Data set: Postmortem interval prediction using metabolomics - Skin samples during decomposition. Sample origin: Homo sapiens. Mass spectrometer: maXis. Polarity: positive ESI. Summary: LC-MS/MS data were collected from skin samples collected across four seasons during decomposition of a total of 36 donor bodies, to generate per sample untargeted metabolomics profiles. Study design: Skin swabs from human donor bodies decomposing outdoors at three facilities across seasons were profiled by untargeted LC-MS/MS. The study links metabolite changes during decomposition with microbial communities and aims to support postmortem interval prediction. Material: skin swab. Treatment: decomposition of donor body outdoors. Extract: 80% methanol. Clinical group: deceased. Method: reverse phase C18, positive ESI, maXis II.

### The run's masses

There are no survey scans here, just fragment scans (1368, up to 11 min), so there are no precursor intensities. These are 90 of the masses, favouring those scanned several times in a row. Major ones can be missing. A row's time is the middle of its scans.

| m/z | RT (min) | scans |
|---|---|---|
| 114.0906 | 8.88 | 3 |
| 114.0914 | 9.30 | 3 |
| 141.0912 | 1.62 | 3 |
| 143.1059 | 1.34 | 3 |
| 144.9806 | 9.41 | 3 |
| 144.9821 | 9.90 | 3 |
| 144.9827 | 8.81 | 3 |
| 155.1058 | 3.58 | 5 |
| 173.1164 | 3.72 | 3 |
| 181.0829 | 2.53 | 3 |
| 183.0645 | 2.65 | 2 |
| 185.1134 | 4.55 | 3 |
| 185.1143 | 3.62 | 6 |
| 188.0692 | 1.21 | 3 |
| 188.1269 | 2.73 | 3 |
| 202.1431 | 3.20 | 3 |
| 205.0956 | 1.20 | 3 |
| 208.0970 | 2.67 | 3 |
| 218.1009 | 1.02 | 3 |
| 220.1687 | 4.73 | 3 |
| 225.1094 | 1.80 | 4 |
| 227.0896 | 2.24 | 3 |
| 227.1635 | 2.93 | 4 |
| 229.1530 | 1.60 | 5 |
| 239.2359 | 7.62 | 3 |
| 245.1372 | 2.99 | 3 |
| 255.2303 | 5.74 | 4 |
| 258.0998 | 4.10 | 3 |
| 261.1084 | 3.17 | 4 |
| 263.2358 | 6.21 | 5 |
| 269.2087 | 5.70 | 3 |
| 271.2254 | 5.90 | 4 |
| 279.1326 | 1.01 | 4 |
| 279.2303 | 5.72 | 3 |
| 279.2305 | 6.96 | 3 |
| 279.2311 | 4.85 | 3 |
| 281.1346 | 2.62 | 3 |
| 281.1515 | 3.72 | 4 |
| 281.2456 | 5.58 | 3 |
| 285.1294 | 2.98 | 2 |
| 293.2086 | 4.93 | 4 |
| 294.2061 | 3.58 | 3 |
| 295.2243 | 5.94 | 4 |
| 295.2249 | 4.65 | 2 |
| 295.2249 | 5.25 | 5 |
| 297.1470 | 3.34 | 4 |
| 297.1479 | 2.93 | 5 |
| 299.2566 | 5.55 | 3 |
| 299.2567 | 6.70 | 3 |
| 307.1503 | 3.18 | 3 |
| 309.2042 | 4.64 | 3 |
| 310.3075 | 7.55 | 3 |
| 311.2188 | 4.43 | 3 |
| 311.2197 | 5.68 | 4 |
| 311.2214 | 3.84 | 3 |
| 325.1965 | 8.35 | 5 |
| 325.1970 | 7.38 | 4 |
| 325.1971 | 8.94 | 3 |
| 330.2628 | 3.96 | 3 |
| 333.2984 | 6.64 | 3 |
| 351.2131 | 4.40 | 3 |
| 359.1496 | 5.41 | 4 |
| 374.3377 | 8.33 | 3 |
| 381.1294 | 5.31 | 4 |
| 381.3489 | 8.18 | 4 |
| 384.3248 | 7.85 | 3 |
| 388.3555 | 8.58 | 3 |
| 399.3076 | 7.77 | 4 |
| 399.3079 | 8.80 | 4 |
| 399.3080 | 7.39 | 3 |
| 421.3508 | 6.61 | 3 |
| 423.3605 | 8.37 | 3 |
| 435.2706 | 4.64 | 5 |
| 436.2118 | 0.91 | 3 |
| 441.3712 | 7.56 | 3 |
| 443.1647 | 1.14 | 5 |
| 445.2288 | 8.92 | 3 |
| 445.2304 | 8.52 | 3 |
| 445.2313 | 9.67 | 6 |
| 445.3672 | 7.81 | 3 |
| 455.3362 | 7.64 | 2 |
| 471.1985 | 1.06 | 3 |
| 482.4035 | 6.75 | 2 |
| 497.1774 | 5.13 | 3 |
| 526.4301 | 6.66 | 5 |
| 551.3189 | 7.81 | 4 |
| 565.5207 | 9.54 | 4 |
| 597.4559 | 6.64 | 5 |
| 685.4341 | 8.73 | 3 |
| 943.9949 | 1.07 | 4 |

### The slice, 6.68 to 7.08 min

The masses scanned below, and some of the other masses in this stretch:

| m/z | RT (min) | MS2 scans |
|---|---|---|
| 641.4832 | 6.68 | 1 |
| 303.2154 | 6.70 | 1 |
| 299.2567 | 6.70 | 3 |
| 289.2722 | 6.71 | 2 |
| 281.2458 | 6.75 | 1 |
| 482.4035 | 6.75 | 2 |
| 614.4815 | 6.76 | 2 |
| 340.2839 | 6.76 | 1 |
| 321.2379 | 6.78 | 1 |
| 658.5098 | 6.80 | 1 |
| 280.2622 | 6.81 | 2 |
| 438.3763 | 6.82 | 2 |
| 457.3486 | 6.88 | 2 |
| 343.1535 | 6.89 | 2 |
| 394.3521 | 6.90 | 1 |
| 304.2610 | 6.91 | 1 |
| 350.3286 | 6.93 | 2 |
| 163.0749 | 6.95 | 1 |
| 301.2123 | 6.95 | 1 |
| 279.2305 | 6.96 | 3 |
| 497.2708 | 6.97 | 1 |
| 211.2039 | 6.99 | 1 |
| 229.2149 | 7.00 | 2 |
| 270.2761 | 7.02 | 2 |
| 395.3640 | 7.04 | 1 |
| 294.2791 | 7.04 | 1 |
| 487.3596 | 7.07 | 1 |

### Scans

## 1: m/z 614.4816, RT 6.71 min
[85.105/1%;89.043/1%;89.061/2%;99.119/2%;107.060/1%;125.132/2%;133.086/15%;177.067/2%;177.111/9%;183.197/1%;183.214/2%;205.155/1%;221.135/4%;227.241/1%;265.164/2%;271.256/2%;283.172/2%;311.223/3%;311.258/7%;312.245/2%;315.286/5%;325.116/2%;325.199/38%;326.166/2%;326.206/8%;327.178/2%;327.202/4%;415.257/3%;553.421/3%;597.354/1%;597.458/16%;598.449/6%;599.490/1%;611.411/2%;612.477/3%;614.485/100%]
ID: C31H68NO10+; most likely C31H64O10 as [M+NH4]+. No structure assigned. (p = 0.92). Likely class: Organooxygen compounds.
Annotated peaks: 89.061 C4H9O2+ | 99.119 C7H15+ | 125.132 C9H17+ | 133.086 C6H13O3+ | 177.111 C8H17O4+ | 265.164 C12H25O6+ | 311.223 C18H31O4+ | 311.258 C19H35O3+ | 315.286 C19H39O3+ | 325.199 C18H29O5+ | 327.202 C14H31O8+ | 415.257 C18H39O10+ | 597.458 C31H65O10+ loss of NH3 | 598.449 C30H64NO10+ loss of CH4 | 614.485 C31H68NO10+ precursor

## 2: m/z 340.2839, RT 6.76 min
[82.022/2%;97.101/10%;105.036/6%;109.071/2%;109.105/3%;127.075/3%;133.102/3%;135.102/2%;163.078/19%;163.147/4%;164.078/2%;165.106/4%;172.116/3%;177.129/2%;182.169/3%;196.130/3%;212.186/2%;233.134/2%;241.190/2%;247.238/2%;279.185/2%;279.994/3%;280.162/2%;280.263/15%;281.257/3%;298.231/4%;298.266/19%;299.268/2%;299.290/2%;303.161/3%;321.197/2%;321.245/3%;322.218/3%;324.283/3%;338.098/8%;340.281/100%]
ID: Ion formula probably C20H38NO3+. A better scan would help confirm this.

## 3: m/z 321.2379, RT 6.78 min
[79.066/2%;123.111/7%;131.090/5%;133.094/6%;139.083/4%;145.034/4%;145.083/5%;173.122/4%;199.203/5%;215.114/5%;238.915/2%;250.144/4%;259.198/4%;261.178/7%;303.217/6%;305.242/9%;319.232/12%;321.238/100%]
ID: Ion formula probably C18H34NaO3+. This ion alone may not settle the call.

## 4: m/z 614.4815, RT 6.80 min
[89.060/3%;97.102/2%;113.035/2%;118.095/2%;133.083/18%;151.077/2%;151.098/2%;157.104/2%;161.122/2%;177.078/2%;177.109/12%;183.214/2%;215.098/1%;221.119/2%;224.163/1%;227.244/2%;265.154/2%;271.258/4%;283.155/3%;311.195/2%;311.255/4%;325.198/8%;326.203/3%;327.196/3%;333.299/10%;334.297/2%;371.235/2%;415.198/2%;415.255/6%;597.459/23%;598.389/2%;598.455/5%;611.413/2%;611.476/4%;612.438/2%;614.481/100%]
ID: Ion formula probably C31H68NO10+. A better scan would help confirm this. (p = 0.74).
Annotated peaks: 89.060 C4H9O2+ | 97.102 C7H13+ | 151.077 C9H11O2+ | 151.098 C6H15O4+ | 177.078 C7H13O5+ | 221.119 C13H17O3+ | 224.163 C13H22NO2+ | 283.155 C15H23O5+ | 311.255 C19H35O3+ | 333.299 C19H41O4+ | 334.297 C18H40NO4+ | 415.255 C18H39O10+ | 597.459 C31H65O10+ loss of NH3 | 598.455 C30H64NO10+ loss of CH4 | 614.481 C31H68NO10+ precursor

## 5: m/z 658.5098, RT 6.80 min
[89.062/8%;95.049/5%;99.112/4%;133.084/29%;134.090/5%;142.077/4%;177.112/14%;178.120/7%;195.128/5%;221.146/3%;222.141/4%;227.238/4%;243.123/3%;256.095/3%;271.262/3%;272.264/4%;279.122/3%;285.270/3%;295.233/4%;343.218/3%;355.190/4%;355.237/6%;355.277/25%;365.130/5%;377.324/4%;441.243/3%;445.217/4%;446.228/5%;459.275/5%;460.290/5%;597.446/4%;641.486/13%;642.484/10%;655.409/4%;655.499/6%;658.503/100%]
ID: Ion formula probably C33H72NO11+. (p = 0.75).
Annotated peaks: 95.049 C6H7O+ | 133.084 C6H13O3+ | 177.112 C8H17O4+ | 227.238 C15H31O+ | 243.123 C12H19O5+ | 271.262 C17H35O2+ | 279.122 C15H19O5+ | 377.324 C21H45O5+ | 459.275 C20H43O11+ | 641.486 C33H69O11+ loss of NH3 | 642.484 C32H68NO11+ loss of CH4 | 658.503 C33H72NO11+ precursor

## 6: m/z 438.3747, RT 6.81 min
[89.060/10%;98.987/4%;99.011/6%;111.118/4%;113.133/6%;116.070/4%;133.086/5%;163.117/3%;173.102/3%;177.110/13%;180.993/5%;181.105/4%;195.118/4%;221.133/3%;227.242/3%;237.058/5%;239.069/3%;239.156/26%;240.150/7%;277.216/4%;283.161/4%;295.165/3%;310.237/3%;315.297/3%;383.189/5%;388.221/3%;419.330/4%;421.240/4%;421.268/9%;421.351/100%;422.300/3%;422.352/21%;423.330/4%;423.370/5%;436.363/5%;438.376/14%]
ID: C23H52NO6+; most likely C23H48O6 as [M+NH4]+. No structure assigned. A better scan would help confirm this. (p = 0.72).
Candidates for C23H48O6 [M+NH4]+, with the chance of each: 0.10 2-[2-[2-[2-(2-tridecoxyethoxy)ethoxy]ethoxy]ethoxy]ethanol, CCCCCCCCCCCCCOCCOCCOCCOCCOCCO | 0.03 CC(C)CCCCCCCCCCOCCOCCOCCOCCOCCO | 0.87 other
Annotated peaks: 113.133 C8H17+ | 421.351 C23H49O6+ loss of NH3 | 438.376 C23H52NO6+ precursor

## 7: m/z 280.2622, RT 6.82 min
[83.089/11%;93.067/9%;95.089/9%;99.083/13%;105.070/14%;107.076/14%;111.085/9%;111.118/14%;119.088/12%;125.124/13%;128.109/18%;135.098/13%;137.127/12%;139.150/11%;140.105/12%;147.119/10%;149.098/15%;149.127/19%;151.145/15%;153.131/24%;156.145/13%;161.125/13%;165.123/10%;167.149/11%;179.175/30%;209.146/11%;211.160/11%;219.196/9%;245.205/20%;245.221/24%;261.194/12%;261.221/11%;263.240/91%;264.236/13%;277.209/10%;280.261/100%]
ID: Ion formula probably C18H34NO+.

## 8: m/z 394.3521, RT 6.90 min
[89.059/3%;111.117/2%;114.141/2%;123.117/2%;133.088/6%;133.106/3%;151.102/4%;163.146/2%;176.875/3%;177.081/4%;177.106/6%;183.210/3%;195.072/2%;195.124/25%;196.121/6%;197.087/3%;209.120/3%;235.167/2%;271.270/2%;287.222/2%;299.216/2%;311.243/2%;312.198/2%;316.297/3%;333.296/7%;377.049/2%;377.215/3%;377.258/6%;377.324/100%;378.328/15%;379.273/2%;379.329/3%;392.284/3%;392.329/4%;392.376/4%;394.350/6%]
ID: C21H48NO5+; most likely C21H44O5 as [M+NH4]+. No structure assigned. (p = 0.92). Likely class: Organooxygen compounds. A better scan would help confirm this.
Candidates for C21H44O5 [M+NH4]+, with the chance of each: 0.21 2-[2-[2-(2-tridecoxyethoxy)ethoxy]ethoxy]ethanol, CCCCCCCCCCCCCOCCOCCOCCOCCO | 0.09 2-[2-[2-[2-(11-methyldodecoxy)ethoxy]ethoxy]ethoxy]ethanol, CC(C)CCCCCCCCCCOCCOCCOCCOCCO | 0.03 CCCCCCCCCC(C)CCOCCOCCOCCOCCO (in silico) | 0.67 other
Annotated peaks: 195.124 C8H19O5+ | 333.296 C19H41O4+ loss of C2H7NO | 377.324 C21H45O5+ loss of NH3 | 394.350 C21H48NO5+ precursor

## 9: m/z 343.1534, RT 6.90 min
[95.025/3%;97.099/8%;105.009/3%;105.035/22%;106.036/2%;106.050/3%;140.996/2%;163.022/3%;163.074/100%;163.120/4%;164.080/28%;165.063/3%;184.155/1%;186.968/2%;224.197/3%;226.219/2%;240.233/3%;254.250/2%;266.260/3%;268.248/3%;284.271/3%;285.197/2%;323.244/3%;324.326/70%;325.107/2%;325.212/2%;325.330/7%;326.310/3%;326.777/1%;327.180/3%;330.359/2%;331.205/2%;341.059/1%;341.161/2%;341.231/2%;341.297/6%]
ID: [M+H]+ of C20H22O5, probably Di(propylene glycol) dibenzoate, CC(COCC(C)OC(=O)c1ccccc1)OC(=O)c1ccccc1. (p = 0.79).
Candidates for C20H22O5 [M+H]+, with the chance of each: 0.79 Di(propylene glycol) dibenzoate, CC(COCC(C)OC(=O)c1ccccc1)OC(=O)c1ccccc1 | 0.09 2-(2-benzoyloxypropoxy)propyl benzoate, CC(COC(=O)c1ccccc1)OCC(C)OC(=O)c1ccccc1 | 0.12 other
Annotated peaks: 105.035 C7H5O+ benzoyl | 163.074 C10H11O2+ from *CC(C)OC(=O)c1ccccc1

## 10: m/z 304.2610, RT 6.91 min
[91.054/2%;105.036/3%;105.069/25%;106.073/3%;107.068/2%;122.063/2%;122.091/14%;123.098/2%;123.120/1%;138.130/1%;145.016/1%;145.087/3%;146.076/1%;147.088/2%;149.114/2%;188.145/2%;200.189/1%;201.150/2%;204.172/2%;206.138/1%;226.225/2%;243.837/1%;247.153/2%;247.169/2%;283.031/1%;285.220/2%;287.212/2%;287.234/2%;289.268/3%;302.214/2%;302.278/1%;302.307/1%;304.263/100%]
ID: C20H34NO+; most likely C20H33NO as [M+H]+. No structure assigned. A better scan would help confirm this. (p = 0.78).
Candidates for C20H33NO [M+H]+, with the chance of each: 0.22 Phenylethylamide 303.3, CCCCCCCCCCCC(=O)NCCc1ccccc1 | 0.78 other
Annotated peaks: 91.054 C7H7+ | 105.069 C8H9+ | 188.145 C13H18N+ | 287.234 C20H31O+ loss of NH3 | 304.263 C20H34NO+ precursor

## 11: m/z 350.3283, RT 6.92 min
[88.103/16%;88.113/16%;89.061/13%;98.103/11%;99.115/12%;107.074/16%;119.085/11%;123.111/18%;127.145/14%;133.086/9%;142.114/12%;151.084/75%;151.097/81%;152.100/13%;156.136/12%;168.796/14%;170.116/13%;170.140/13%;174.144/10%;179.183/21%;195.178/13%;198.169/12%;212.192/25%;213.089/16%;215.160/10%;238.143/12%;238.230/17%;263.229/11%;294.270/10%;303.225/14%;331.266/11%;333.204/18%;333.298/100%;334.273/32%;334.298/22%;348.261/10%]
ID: By mass alone: 99.115 C7H15+, 89.061 C4H9O2+, 88.113 C5H14N+.

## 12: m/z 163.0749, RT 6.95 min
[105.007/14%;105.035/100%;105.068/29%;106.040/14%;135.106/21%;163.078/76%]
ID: Formula candidates: C10H11O2+ 0.70.

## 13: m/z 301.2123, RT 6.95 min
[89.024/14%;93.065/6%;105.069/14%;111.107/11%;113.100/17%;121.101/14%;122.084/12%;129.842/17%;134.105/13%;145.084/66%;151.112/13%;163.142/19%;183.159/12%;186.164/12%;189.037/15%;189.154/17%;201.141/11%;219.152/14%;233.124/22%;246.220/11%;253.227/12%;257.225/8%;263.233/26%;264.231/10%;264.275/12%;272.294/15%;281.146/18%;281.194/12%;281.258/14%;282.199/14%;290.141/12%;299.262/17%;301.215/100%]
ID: Ion formula probably C18H30NaO2+. This ion alone may not settle the call. Some main peaks are unassigned, so the spectrum may be mixed.

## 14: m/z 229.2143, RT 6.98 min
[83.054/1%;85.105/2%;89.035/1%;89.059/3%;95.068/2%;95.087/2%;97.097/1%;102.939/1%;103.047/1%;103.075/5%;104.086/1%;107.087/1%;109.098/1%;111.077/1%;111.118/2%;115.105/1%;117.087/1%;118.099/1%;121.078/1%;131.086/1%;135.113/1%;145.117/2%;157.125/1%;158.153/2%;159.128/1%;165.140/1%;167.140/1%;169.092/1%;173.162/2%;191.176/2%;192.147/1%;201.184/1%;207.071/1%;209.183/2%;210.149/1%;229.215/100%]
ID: Ion formula probably C14H29O2+.

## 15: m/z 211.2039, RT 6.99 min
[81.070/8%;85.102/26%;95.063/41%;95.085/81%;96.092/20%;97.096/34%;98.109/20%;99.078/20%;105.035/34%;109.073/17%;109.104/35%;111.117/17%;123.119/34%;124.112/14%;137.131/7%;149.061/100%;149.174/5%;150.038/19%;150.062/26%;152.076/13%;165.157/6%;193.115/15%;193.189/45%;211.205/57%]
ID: The ion is C14H27O+. A better scan would help confirm this. Some main peaks are unassigned, so the spectrum may be mixed.

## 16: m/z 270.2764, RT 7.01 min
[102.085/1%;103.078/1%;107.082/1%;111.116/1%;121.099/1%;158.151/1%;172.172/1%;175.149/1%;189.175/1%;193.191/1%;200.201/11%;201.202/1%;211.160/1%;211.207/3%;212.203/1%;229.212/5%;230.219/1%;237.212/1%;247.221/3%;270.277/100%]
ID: Tentatively amylamine-C12:0, CCCCCCCCCCCC(=O)NCCCCC or a related isomer (C17H35NO, [M+H]+). (p = 0.50).
Candidates for C17H35NO [M+H]+, with the chance of each: 0.18 amylamine-C12:0, CCCCCCCCCCCC(=O)NCCCCC | 0.82 other
Annotated peaks: 111.116 C8H15+ | 200.201 C12H26NO+ loss of C5H10 | 211.207 C14H27O+ loss of C3H9N | 212.203 C13H26NO+ loss of C4H10 | 270.277 C17H36NO+ precursor

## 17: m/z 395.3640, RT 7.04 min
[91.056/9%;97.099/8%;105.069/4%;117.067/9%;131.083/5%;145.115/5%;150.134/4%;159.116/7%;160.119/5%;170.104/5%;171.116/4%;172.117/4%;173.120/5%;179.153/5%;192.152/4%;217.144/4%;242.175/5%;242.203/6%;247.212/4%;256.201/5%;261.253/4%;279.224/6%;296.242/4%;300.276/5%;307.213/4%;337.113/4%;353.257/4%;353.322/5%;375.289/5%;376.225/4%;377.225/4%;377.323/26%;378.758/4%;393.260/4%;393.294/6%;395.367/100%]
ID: Ion formula probably C29H47+. A better scan would help confirm this.

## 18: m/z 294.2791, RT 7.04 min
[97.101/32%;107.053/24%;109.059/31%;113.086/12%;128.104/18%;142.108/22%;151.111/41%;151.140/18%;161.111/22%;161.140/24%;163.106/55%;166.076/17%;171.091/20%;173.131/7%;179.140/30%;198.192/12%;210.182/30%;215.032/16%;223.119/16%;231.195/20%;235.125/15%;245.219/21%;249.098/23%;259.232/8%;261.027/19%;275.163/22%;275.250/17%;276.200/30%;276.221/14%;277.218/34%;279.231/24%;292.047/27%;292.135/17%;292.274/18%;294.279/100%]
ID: By mass alone: 97.101 C7H13+.

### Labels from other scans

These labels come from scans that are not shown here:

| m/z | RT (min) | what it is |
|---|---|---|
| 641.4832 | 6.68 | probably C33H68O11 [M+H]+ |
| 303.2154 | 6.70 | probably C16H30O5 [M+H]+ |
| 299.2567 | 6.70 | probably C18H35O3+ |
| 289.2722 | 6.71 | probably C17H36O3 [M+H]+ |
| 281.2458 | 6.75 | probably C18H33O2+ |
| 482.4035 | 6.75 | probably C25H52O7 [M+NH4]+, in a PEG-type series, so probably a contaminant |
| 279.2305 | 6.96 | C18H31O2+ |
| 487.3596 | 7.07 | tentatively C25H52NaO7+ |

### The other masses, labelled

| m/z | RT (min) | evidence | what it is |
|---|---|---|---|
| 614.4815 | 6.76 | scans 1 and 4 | probably C31H64O10 [M+NH4]+, in a PEG-type series, so probably a contaminant |
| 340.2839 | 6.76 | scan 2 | tentatively C20H38NO3+ |
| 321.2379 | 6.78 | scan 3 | tentatively C18H34NaO3+ |
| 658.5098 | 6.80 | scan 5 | tentatively C33H72NO11+, in a PEG-type series, so probably a contaminant |
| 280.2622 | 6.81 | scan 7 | tentatively C18H34NO+ |
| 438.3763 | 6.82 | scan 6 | probably C23H48O6 [M+NH4]+, in a PEG-type series, so probably a contaminant |
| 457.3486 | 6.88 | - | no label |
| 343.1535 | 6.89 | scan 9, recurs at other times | likely Di(propylene glycol) dibenzoate, C20H22O5 [M+H]+, usually a lab contaminant (perhaps background, or a peak's tail) |
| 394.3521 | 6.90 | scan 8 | probably C21H44O5 [M+NH4]+, in a PEG-type series, so probably a contaminant |
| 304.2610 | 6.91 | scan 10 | probably C20H33NO [M+H]+ |
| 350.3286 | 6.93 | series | probably a PEG-type polymer or detergent, in a series with steps of C2H4O |
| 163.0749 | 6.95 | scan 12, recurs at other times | no label (perhaps background, or a peak's tail) |
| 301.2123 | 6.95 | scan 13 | tentatively C18H30NaO2+ (the spectrum may be mixed) |
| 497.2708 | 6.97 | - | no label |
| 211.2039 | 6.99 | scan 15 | probably C14H27O+ (the spectrum may be mixed) |
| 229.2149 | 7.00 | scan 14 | tentatively C14H29O2+ |
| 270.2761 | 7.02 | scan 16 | tentatively amylamine-C12:0 or an isomer, C17H35NO [M+H]+ |
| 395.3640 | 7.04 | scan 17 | tentatively C29H47+ |
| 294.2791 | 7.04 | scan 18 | no label |